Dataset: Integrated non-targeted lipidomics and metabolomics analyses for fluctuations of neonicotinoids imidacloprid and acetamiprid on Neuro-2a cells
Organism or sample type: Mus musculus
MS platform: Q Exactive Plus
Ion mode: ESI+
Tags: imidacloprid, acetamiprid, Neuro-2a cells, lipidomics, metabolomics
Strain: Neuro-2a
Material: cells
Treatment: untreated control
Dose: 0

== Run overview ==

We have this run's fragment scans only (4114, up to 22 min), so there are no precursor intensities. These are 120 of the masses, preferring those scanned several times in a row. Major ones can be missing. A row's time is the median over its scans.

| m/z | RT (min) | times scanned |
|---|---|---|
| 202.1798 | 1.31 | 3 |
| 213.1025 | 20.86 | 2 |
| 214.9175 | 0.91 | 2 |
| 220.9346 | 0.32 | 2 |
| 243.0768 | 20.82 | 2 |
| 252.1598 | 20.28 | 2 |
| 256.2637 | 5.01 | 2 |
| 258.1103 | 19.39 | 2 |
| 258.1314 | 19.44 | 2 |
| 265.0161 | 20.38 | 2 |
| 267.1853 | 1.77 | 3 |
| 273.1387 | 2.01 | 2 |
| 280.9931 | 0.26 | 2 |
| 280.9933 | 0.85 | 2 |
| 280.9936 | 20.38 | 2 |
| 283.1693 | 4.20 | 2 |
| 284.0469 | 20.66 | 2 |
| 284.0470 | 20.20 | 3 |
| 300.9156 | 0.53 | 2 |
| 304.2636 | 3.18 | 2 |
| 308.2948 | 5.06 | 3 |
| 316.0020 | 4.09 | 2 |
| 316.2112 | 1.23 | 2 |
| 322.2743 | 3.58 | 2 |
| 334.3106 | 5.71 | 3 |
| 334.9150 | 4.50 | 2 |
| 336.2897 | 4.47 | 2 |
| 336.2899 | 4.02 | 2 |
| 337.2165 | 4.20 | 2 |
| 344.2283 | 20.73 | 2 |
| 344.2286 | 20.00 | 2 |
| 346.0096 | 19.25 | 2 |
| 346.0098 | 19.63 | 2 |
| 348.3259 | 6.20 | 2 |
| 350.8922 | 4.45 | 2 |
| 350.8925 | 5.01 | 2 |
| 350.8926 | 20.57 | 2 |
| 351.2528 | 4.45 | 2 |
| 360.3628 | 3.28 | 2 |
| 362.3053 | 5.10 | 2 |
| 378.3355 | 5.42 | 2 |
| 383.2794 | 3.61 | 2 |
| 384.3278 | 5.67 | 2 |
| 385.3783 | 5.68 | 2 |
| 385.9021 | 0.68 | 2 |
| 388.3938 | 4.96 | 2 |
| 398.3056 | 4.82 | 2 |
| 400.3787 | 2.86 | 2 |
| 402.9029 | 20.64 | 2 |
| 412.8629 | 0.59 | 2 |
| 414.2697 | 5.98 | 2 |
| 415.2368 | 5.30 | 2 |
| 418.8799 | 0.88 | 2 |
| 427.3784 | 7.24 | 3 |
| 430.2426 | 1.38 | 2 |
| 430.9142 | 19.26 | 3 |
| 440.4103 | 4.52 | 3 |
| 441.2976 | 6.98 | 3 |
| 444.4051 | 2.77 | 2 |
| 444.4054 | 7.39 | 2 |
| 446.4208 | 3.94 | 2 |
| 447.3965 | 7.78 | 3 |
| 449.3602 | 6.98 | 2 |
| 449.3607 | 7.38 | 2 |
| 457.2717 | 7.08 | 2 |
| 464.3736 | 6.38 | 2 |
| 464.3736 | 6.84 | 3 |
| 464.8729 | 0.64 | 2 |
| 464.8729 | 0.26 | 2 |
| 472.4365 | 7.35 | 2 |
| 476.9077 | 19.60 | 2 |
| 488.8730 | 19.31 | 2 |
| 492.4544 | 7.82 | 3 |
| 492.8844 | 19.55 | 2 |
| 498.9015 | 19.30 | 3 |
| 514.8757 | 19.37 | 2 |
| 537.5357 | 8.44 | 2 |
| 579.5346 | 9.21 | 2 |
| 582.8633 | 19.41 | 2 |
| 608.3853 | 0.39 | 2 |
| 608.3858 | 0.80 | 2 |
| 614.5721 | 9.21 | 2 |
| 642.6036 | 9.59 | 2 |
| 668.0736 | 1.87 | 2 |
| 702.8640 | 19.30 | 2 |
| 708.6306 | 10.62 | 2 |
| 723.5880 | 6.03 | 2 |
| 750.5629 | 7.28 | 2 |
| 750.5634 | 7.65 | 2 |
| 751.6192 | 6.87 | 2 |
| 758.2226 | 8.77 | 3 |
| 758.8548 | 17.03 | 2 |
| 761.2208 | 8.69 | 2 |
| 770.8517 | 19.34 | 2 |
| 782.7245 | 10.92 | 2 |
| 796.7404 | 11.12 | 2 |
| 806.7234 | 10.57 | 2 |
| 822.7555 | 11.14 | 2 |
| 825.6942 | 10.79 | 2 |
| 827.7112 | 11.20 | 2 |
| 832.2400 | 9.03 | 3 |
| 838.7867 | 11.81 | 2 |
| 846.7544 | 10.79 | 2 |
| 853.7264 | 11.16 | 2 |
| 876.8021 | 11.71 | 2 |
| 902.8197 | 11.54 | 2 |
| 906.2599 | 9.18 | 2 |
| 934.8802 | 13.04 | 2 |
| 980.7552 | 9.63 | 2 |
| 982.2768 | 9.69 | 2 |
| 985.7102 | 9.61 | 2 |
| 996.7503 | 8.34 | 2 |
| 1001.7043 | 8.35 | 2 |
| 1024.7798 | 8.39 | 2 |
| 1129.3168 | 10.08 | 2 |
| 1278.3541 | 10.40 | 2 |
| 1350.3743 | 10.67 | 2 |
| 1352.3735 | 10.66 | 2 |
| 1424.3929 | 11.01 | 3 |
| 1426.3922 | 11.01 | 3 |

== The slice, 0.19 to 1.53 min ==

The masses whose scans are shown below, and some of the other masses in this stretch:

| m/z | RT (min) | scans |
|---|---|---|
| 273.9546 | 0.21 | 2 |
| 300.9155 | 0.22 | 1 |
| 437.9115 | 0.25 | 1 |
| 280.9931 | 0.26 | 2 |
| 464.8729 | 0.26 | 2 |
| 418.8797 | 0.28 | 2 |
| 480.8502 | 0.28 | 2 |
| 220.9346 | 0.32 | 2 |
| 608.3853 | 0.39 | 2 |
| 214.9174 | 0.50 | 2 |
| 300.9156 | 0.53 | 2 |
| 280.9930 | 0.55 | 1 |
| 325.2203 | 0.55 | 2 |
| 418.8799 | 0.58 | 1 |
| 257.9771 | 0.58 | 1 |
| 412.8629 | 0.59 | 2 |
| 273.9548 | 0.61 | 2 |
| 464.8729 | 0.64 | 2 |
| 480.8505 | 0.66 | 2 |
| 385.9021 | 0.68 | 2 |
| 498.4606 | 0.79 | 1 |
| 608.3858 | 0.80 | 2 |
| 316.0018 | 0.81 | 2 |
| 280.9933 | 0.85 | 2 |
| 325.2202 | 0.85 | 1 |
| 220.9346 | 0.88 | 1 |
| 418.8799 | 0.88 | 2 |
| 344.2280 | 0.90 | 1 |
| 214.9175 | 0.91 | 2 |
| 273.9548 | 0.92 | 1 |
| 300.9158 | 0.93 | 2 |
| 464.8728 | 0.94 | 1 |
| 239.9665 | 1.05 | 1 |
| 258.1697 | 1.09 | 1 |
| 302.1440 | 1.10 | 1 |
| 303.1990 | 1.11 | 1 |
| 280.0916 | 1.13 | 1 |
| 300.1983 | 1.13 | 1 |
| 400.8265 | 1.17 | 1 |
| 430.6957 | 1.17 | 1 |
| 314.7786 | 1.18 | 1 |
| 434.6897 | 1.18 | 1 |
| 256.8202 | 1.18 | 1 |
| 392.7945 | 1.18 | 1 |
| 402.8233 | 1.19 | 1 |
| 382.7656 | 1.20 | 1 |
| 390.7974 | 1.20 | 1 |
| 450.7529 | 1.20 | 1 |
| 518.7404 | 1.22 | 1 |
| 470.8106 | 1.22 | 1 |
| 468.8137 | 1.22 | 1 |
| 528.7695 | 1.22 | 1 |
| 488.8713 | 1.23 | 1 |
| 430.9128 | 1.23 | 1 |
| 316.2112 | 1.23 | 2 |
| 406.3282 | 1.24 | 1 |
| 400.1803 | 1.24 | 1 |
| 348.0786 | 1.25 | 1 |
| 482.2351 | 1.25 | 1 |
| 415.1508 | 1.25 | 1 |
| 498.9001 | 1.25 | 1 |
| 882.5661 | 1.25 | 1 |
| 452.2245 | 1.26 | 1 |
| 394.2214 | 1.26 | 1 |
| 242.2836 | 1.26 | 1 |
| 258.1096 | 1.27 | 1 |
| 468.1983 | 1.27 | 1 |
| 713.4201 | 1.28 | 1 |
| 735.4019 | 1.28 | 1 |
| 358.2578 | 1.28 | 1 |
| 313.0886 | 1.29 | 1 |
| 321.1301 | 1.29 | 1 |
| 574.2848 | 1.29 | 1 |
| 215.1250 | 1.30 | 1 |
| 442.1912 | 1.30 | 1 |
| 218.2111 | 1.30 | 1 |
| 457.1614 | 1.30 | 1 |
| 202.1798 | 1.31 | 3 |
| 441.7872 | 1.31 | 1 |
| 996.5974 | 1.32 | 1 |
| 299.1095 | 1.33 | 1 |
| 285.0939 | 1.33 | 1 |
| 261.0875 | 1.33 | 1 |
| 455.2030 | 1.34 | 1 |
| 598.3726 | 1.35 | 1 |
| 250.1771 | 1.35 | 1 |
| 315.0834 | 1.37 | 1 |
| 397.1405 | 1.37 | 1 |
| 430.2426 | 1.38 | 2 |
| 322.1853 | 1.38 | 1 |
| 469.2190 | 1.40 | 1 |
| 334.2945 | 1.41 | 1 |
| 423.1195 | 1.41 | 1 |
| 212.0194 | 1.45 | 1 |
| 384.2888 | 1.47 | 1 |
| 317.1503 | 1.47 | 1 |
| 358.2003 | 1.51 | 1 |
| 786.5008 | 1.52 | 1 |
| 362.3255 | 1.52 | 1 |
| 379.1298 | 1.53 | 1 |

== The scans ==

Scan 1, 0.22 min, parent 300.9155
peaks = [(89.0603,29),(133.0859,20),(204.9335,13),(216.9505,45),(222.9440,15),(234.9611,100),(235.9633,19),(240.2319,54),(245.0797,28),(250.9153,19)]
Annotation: Reads as inorganic or metal-containing ion. (p = 0.80)

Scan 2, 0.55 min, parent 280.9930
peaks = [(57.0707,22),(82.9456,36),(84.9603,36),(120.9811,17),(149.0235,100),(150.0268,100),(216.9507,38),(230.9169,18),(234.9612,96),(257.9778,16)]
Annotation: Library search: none. Formula: undetermined. Fragments with one fitting formula: 57.0707 C4H9+.

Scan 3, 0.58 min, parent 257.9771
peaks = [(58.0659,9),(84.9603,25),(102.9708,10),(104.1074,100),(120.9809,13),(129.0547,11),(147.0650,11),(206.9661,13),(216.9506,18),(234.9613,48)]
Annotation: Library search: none. Formula: undetermined.

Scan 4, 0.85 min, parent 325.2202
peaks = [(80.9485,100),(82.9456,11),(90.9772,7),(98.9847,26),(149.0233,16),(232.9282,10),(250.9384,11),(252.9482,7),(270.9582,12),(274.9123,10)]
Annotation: Ion formula probably C18H30NO4+. The selected precursor is its M+1 isotope peak.

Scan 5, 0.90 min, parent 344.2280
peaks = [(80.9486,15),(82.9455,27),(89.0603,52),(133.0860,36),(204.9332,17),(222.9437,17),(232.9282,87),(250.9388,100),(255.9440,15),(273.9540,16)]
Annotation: Peaks explained: 133.0860 C6H13O3+, 89.0603 C4H9O2+. Ion formula C14H34NO8+; adduct and structure open. Some main peaks are unassigned, so the spectrum may be mixed.

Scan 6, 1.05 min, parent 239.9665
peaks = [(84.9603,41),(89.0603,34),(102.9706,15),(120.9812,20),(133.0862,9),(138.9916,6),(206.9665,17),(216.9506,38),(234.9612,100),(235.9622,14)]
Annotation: Reads as calcium adduct ion (CaC3H6NO9+). (p = 0.59)

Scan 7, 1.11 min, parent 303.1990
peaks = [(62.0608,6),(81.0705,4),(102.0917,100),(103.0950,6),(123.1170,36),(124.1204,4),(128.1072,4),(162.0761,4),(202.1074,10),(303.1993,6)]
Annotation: C15H28NO5+; most likely C15H27NO5 as [M+H]+. No structure assigned. The selected precursor is its M+1 isotope peak. (p = 0.77)

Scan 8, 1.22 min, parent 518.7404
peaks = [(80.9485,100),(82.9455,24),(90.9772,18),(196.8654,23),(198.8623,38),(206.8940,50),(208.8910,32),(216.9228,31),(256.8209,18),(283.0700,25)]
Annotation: Reads as inorganic or metal-containing ion. (p = 0.80)

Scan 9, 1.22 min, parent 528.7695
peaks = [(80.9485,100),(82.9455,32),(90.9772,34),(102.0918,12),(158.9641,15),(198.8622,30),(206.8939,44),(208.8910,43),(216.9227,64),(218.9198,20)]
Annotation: Reads as inorganic or metal-containing ion. (p = 0.80)

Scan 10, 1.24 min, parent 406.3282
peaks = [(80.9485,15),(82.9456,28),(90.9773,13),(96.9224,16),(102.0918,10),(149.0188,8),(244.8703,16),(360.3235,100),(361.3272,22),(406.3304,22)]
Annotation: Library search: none. Formula candidates: C20H44N3O5+, score 0.17. Mass differences fit CH2O2 to 360.3235. Fragments with one fitting formula: 102.0918 C5H12NO+.

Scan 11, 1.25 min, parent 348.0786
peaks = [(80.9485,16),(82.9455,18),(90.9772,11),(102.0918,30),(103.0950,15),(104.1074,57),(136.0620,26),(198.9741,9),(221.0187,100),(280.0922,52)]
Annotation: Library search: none. Formula: undetermined. Fragments with one fitting formula: 104.1074 C5H14NO+, 102.0918 C5H12NO+. Commonly read as 104.1074 (choline), though other structures fit.

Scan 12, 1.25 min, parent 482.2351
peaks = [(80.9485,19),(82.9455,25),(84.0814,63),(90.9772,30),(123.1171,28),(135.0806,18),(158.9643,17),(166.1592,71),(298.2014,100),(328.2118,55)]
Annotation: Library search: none. Formula candidates: C28H36NO4S+, score 0.08. Fragments with one fitting formula: 166.1592 C11H20N+, 84.0814 C5H10N+. Commonly read as 84.0814 (lysine or pipecolate immonium), though other structures fit.

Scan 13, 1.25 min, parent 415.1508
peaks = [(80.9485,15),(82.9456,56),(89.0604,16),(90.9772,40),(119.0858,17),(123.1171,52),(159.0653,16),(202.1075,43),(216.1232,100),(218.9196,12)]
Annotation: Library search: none. Formula: undetermined. Fragments with one fitting formula: 119.0858 C9H11+, 89.0604 C4H9O2+. Commonly read as 89.0604 (polyethylene glycol unit), though other structures fit.

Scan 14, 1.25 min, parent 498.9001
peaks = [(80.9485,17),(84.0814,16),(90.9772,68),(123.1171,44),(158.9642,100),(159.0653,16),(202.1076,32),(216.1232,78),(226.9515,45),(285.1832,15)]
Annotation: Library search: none. Formula: undetermined. Fragments with one fitting formula: 84.0814 C5H10N+. Commonly read as 84.0814 (lysine or pipecolate immonium), though other structures fit.

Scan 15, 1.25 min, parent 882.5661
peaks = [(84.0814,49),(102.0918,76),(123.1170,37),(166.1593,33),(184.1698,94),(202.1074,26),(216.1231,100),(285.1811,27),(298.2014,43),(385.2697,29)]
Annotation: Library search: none. Formula: undetermined. Fragments with one fitting formula: 166.1593 C11H20N+, 102.0918 C5H12NO+, 84.0814 C5H10N+. Commonly read as 84.0814 (lysine or pipecolate immonium), though other structures fit.

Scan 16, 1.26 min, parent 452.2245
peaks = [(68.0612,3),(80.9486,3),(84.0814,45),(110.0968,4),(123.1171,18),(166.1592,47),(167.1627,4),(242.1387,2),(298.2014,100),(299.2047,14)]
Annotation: Assigned product ions: 298.2014 C16H28NO4+, 166.1592 C11H20N+, 84.0814 C5H10N+. Tentatively COC(=O)CCC(=O)OCCN1C(C)(C)CC(OC(=O)CCC(=O)OC)CC1(C)C (C21H35NO8, [M+Na]+). (p = 0.52).
Structure candidates for C21H35NO8 [M+Na]+, most likely first:
- COC(=O)CCC(=O)OCCN1C(C)(C)CC(OC(=O)CCC(=O)OC)CC1(C)C, p=0.52
- something else, p=0.48

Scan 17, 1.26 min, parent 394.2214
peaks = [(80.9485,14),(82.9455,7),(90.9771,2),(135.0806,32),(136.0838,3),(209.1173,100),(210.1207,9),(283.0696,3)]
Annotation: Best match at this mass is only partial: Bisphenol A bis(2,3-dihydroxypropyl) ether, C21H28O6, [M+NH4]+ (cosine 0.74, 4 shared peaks). Formula: undetermined.

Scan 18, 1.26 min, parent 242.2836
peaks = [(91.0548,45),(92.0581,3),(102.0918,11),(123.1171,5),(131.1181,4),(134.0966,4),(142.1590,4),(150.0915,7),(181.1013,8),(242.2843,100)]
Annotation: Ion formula probably C16H36N+.

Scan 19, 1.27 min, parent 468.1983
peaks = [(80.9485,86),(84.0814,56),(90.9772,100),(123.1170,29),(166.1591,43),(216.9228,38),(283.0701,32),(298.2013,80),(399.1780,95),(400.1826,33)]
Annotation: Appears at about the same time as scan 16, and the two masses fit one molecule, C21H35NO8, as [M+Na]+ there and [M+K]+ here. From this scan alone: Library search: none. Formula: undetermined. Fragments with one fitting formula: 166.1591 C11H20N+, 84.0814 C5H10N+. Commonly read as 84.0814 (lysine or pipecolate immonium), though other structures fit.

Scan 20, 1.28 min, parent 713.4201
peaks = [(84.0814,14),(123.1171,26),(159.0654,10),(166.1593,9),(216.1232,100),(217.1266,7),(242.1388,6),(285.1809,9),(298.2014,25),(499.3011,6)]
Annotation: Peaks explained: 298.2014 C16H28NO4+, 285.1809 C14H25N2O4+, 216.1232 C10H18NO4+, 166.1593 C11H20N+, 159.0654 C7H11O4+, 84.0814 C5H10N+. Ion formula probably C36H61N2O12+. (p = 0.67)

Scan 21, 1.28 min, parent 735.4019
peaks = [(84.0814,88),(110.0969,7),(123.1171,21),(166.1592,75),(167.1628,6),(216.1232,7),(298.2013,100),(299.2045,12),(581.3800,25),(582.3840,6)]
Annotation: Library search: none. Formula: undetermined. Fragments with one fitting formula: 166.1592 C11H20N+, 110.0969 C7H12N+, 84.0814 C5H10N+. Commonly read as 84.0814 (lysine or pipecolate immonium), though other structures fit.

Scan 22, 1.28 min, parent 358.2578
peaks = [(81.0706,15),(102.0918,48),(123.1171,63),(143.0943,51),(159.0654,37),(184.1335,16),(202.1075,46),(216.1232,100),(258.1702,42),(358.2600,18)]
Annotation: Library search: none. Formula candidates: C19H36NO5+, score 0.55. Under C19H36NO5+: peaks explained: 258.1702 C13H24NO4+, 216.1232 C10H18NO4+, 202.1075 C9H16NO4+, 102.0918 C5H12NO+.

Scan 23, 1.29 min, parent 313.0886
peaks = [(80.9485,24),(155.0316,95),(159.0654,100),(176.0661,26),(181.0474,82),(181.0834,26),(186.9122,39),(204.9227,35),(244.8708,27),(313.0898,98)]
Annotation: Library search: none. Formula: undetermined. Mass differences fit C5H8O4 to 181.0474.

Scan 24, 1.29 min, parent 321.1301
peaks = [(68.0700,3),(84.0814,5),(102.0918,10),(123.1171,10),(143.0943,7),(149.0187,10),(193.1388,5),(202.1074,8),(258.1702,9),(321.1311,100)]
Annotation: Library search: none. Formula: undetermined. Fragments with one fitting formula: 102.0918 C5H12NO+, 84.0814 C5H10N+. Commonly read as 84.0814 (lysine or pipecolate immonium), though other structures fit.

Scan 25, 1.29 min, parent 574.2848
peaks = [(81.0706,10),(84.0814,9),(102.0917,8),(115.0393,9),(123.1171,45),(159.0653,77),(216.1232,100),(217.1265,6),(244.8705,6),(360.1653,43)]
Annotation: Assigned product ions: 360.1653 C16H26NO8+, 216.1232 C10H18NO4+, 159.0653 C7H11O4+, 81.0706 C6H9+. Ion formula probably C27H44NO12+. (p = 0.78)

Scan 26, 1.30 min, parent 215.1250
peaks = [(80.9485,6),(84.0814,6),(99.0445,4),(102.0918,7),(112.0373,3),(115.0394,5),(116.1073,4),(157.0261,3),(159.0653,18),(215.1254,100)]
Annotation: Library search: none. Formula: undetermined.

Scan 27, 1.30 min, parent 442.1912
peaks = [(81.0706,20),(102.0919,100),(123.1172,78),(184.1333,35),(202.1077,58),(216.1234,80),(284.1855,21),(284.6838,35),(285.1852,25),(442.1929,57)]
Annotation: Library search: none. Formula candidates: C17H32NO12+, score 0.61. Under C17H32NO12+: peaks explained: 284.1855 C15H26NO4+, 216.1234 C10H18NO4+, 202.1077 C9H16NO4+, 184.1333 C10H18NO2+.

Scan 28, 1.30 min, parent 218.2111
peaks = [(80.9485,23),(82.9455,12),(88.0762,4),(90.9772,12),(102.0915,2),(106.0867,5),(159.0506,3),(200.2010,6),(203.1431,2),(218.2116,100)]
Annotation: Ion formula probably C12H28NO2+. This spectrum alone may not be enough to confirm it.

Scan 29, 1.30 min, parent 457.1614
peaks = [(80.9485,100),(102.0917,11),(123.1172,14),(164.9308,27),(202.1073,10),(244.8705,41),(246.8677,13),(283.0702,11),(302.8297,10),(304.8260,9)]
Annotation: Ion formula probably C23H30KO7+. This ion alone may not settle the call. Some main peaks are unassigned, so the spectrum may be mixed.

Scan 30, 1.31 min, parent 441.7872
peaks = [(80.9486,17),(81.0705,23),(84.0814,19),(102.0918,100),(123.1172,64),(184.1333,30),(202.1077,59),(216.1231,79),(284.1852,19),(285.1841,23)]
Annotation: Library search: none. Formula: undetermined. Fragments with one fitting formula: 102.0918 C5H12NO+, 84.0814 C5H10N+, 81.0705 C6H9+. Commonly read as 84.0814 (lysine or pipecolate immonium), though other structures fit.

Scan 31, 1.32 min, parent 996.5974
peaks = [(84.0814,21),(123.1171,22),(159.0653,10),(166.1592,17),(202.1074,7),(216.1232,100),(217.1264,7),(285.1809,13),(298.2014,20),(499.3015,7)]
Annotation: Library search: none. Formula: undetermined. Fragments with one fitting formula: 166.1592 C11H20N+, 84.0814 C5H10N+. Commonly read as 84.0814 (lysine or pipecolate immonium), though other structures fit.

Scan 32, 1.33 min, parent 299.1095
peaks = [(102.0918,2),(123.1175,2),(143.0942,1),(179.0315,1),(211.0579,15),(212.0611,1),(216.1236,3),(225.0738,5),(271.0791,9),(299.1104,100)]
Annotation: Fragment formulas: 271.0791 C10H16NaO7+, 225.0738 C9H14NaO5+, 211.0579 C8H12NaO5+, 179.0315 C7H8NaO4+. Tentatively Triethyl citrate, CCOC(=O)CC(O)(CC(=O)OCC)C(=O)OCC (C12H20O7, [M+Na]+). (p = 0.65).
Structure candidates for C12H20O7 [M+Na]+, most likely first:
- Triethyl citrate, CCOC(=O)CC(O)(CC(=O)OCC)C(=O)OCC, p=0.65
- CCOC(=O)C(O)C1CCC(C(O)C(=O)OCC)O1, p=0.06
- diethyl 3-hydroxy-3-(2-methoxyacetyl)pentanedioate, CCOC(=O)CC(O)(CC(=O)OCC)C(=O)COC, p=0.05
- something else, p=0.24

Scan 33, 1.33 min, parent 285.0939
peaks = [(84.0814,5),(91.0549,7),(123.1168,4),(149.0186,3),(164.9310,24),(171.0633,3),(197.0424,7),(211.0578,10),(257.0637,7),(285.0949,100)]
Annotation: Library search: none. Formula: undetermined. Mass differences fit C2H4 to 257.0637. Fragments with one fitting formula: 91.0549 C7H7+, 84.0814 C5H10N+. Commonly read as 91.0549 (benzyl or tropylium), 84.0814 (lysine or pipecolate immonium), though other structures fit.

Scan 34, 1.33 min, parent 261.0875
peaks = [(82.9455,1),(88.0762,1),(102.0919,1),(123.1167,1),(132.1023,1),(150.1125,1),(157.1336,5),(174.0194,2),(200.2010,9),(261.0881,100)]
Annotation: Assigned product ions: 174.0194 C4H9NNaO3S+, 157.1336 C8H17N2O+, 150.1125 C6H16NO3+. Ion formula probably C8H18N2NaO4S+. (p = 0.84)

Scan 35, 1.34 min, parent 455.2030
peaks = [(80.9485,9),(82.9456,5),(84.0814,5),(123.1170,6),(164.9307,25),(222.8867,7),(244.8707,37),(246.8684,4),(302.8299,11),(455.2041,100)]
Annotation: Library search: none. Formula: undetermined. Fragments with one fitting formula: 84.0814 C5H10N+.

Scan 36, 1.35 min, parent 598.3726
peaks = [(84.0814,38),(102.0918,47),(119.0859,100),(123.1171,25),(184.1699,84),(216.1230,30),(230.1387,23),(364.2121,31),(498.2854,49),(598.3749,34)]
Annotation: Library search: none. Formula candidates: C35H52NO7+, score 0.28. Fragments with one fitting formula: 119.0859 C9H11+, 102.0918 C5H12NO+, 84.0814 C5H10N+. Commonly read as 84.0814 (lysine or pipecolate immonium), though other structures fit.

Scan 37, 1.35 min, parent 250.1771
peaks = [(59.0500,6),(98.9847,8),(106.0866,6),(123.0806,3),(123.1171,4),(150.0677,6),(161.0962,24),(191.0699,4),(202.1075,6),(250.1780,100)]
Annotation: Ion formula probably C13H25NNaO2+. This ion alone may not settle the call.

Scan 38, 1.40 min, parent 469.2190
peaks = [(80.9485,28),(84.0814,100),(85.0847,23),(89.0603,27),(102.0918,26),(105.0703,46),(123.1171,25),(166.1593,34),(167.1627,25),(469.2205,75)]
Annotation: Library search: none. Formula: undetermined. Fragments with one fitting formula: 166.1593 C11H20N+, 105.0703 C8H9+, 102.0918 C5H12NO+, 89.0603 C4H9O2+, 84.0814 C5H10N+. Commonly read as 89.0603 (polyethylene glycol unit), 84.0814 (lysine or pipecolate immonium), though other structures fit.

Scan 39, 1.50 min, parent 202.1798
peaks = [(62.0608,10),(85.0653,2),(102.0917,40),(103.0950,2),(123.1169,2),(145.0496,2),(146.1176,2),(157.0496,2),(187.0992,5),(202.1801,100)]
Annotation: Ion formula probably C11H24NO2+. This spectrum alone may not be enough to confirm it. (p = 0.63).
Structure candidates for C11H23NO2 [M+H]+, most likely first:
- 4-Hydroxy-1-(2-hydroxyethyl)-2,2,6,6-tetramethylpiperidine, CC1(C)CC(O)CC(C)(C)N1CCO, p=0.42
- something else, p=0.58

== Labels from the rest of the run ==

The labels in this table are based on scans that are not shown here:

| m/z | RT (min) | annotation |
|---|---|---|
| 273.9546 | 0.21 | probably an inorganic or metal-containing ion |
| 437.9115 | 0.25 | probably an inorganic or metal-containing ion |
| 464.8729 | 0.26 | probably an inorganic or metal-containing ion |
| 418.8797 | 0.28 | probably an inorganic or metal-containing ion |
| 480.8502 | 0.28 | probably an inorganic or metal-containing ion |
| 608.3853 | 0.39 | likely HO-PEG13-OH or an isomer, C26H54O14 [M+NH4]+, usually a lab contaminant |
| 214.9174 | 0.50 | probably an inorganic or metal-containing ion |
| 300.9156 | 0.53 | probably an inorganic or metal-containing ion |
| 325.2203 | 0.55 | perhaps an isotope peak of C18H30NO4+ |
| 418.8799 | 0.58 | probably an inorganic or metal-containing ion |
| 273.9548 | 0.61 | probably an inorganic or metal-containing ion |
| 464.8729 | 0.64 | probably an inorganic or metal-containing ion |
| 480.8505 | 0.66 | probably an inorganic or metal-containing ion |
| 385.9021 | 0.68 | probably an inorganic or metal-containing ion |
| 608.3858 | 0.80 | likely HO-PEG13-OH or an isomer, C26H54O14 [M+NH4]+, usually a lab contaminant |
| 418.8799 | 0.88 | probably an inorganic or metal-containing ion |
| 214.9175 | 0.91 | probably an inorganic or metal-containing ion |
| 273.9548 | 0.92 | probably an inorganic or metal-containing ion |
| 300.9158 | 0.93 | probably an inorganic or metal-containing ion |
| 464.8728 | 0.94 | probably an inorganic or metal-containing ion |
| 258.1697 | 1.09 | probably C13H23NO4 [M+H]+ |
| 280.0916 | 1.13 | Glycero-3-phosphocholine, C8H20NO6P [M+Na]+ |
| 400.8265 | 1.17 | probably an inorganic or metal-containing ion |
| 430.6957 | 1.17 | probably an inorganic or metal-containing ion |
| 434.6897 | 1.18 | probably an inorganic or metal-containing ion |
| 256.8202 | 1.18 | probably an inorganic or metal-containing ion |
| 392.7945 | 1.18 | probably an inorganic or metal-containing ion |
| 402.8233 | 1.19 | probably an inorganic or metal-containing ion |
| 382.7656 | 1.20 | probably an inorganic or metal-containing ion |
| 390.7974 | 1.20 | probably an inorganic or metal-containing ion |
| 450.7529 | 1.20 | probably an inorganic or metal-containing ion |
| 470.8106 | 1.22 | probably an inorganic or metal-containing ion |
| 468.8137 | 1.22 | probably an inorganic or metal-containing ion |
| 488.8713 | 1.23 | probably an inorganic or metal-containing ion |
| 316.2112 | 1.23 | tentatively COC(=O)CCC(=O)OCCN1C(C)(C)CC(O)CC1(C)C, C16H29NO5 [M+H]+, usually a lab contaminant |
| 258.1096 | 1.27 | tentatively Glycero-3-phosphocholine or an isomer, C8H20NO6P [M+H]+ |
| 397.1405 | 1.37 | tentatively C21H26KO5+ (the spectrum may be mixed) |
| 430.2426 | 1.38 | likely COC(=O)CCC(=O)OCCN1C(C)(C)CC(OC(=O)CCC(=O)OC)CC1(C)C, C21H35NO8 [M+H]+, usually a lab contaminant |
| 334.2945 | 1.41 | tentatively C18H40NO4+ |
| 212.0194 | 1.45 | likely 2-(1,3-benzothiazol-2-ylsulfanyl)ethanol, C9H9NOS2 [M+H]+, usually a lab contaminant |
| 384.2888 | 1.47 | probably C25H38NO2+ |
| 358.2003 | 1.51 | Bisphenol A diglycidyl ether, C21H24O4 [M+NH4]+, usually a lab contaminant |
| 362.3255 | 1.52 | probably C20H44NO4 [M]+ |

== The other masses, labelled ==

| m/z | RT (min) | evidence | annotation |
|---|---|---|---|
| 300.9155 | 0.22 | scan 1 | probably an inorganic or metal-containing ion |
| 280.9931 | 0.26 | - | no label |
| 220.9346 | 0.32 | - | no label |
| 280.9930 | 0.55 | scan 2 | no label |
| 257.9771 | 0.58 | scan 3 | no label |
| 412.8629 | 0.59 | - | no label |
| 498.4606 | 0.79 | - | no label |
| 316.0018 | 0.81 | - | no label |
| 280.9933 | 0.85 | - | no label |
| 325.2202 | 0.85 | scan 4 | perhaps an isotope peak of C18H30NO4+ |
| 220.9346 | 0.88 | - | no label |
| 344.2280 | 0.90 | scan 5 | probably C14H34NO8+ (the spectrum may be mixed) |
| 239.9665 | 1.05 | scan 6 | probably a calcium adduct ion |
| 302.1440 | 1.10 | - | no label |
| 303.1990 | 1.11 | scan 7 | perhaps an isotope peak of C15H28NO5+ |
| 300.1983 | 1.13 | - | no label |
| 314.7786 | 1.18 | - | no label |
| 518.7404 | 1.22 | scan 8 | probably an inorganic or metal-containing ion |
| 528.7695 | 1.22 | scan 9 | probably an inorganic or metal-containing ion |
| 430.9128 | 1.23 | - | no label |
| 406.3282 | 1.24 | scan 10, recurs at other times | no label (perhaps background, or a peak's tail) |
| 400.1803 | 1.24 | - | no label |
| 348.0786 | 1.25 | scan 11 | no label |
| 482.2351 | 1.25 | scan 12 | no label |
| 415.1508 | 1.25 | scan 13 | no label |
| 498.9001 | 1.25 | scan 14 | no label |
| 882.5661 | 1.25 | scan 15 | no label |
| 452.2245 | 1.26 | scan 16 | tentatively COC(=O)CCC(=O)OCCN1C(C)(C)CC(OC(=O)CCC(=O)OC)CC1(C)C, C21H35NO8 [M+Na]+, usually a lab contaminant |
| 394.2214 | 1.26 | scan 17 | no label |
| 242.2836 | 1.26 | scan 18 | tentatively C16H36N+ |
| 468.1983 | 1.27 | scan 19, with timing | probably [M+K]+ of the molecule that gives 452.2245 (C21H35NO8), usually a lab contaminant |
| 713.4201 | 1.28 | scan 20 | tentatively C36H61N2O12+ |
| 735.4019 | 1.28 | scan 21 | no label |
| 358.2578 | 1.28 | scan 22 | no label |
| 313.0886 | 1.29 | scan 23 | no label |
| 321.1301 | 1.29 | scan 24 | no label |
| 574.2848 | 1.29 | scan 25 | tentatively C27H44NO12+ |
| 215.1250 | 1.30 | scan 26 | no label |
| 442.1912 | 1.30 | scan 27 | no label |
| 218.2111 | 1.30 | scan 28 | tentatively C12H28NO2+ |
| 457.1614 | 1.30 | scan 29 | tentatively C23H30KO7+ (the spectrum may be mixed) |
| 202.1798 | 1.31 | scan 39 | tentatively C11H24NO2+ |
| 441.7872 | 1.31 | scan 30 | no label |
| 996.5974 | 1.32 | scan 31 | no label |
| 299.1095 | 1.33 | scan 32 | tentatively Triethyl citrate, C12H20O7 [M+Na]+, usually a lab contaminant |
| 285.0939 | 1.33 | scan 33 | no label |
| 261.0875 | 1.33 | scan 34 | tentatively C8H18N2NaO4S+ |
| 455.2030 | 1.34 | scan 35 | no label |
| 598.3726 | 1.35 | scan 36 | no label |
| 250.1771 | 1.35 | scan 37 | tentatively C13H25NNaO2+ |
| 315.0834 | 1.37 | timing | probably [M+K]+ of the molecule that gives 299.1095 (tentatively Triethyl citrate), usually a lab contaminant |
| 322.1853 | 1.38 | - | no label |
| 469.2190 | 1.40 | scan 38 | no label |
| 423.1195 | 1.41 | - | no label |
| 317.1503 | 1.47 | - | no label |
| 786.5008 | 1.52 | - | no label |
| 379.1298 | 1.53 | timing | probably [M+K]+ of the molecule that gives 358.2003 (Bisphenol A diglycidyl ether), usually a lab contaminant |

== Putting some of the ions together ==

- At 1.26 min, 2 masses probably come from one molecule, tentatively COC(=O)CCC(=O)OCCN1C(C)(C)CC(OC(=O)CCC(=O)OC)CC1(C)C (C21H35NO8), usually a lab contaminant: 452.2245 [M+Na]+ and 468.1983 [M+K]+.
- At 1.33 min, 2 masses probably come from one molecule, tentatively Triethyl citrate (C12H20O7), usually a lab contaminant: 299.1095 [M+Na]+ and 315.0834 [M+K]+.
- At 1.51 min, 2 masses probably come from one molecule, Bisphenol A diglycidyl ether (C21H24O4), usually a lab contaminant: 358.2003 [M+NH4]+ and 379.1298 [M+K]+.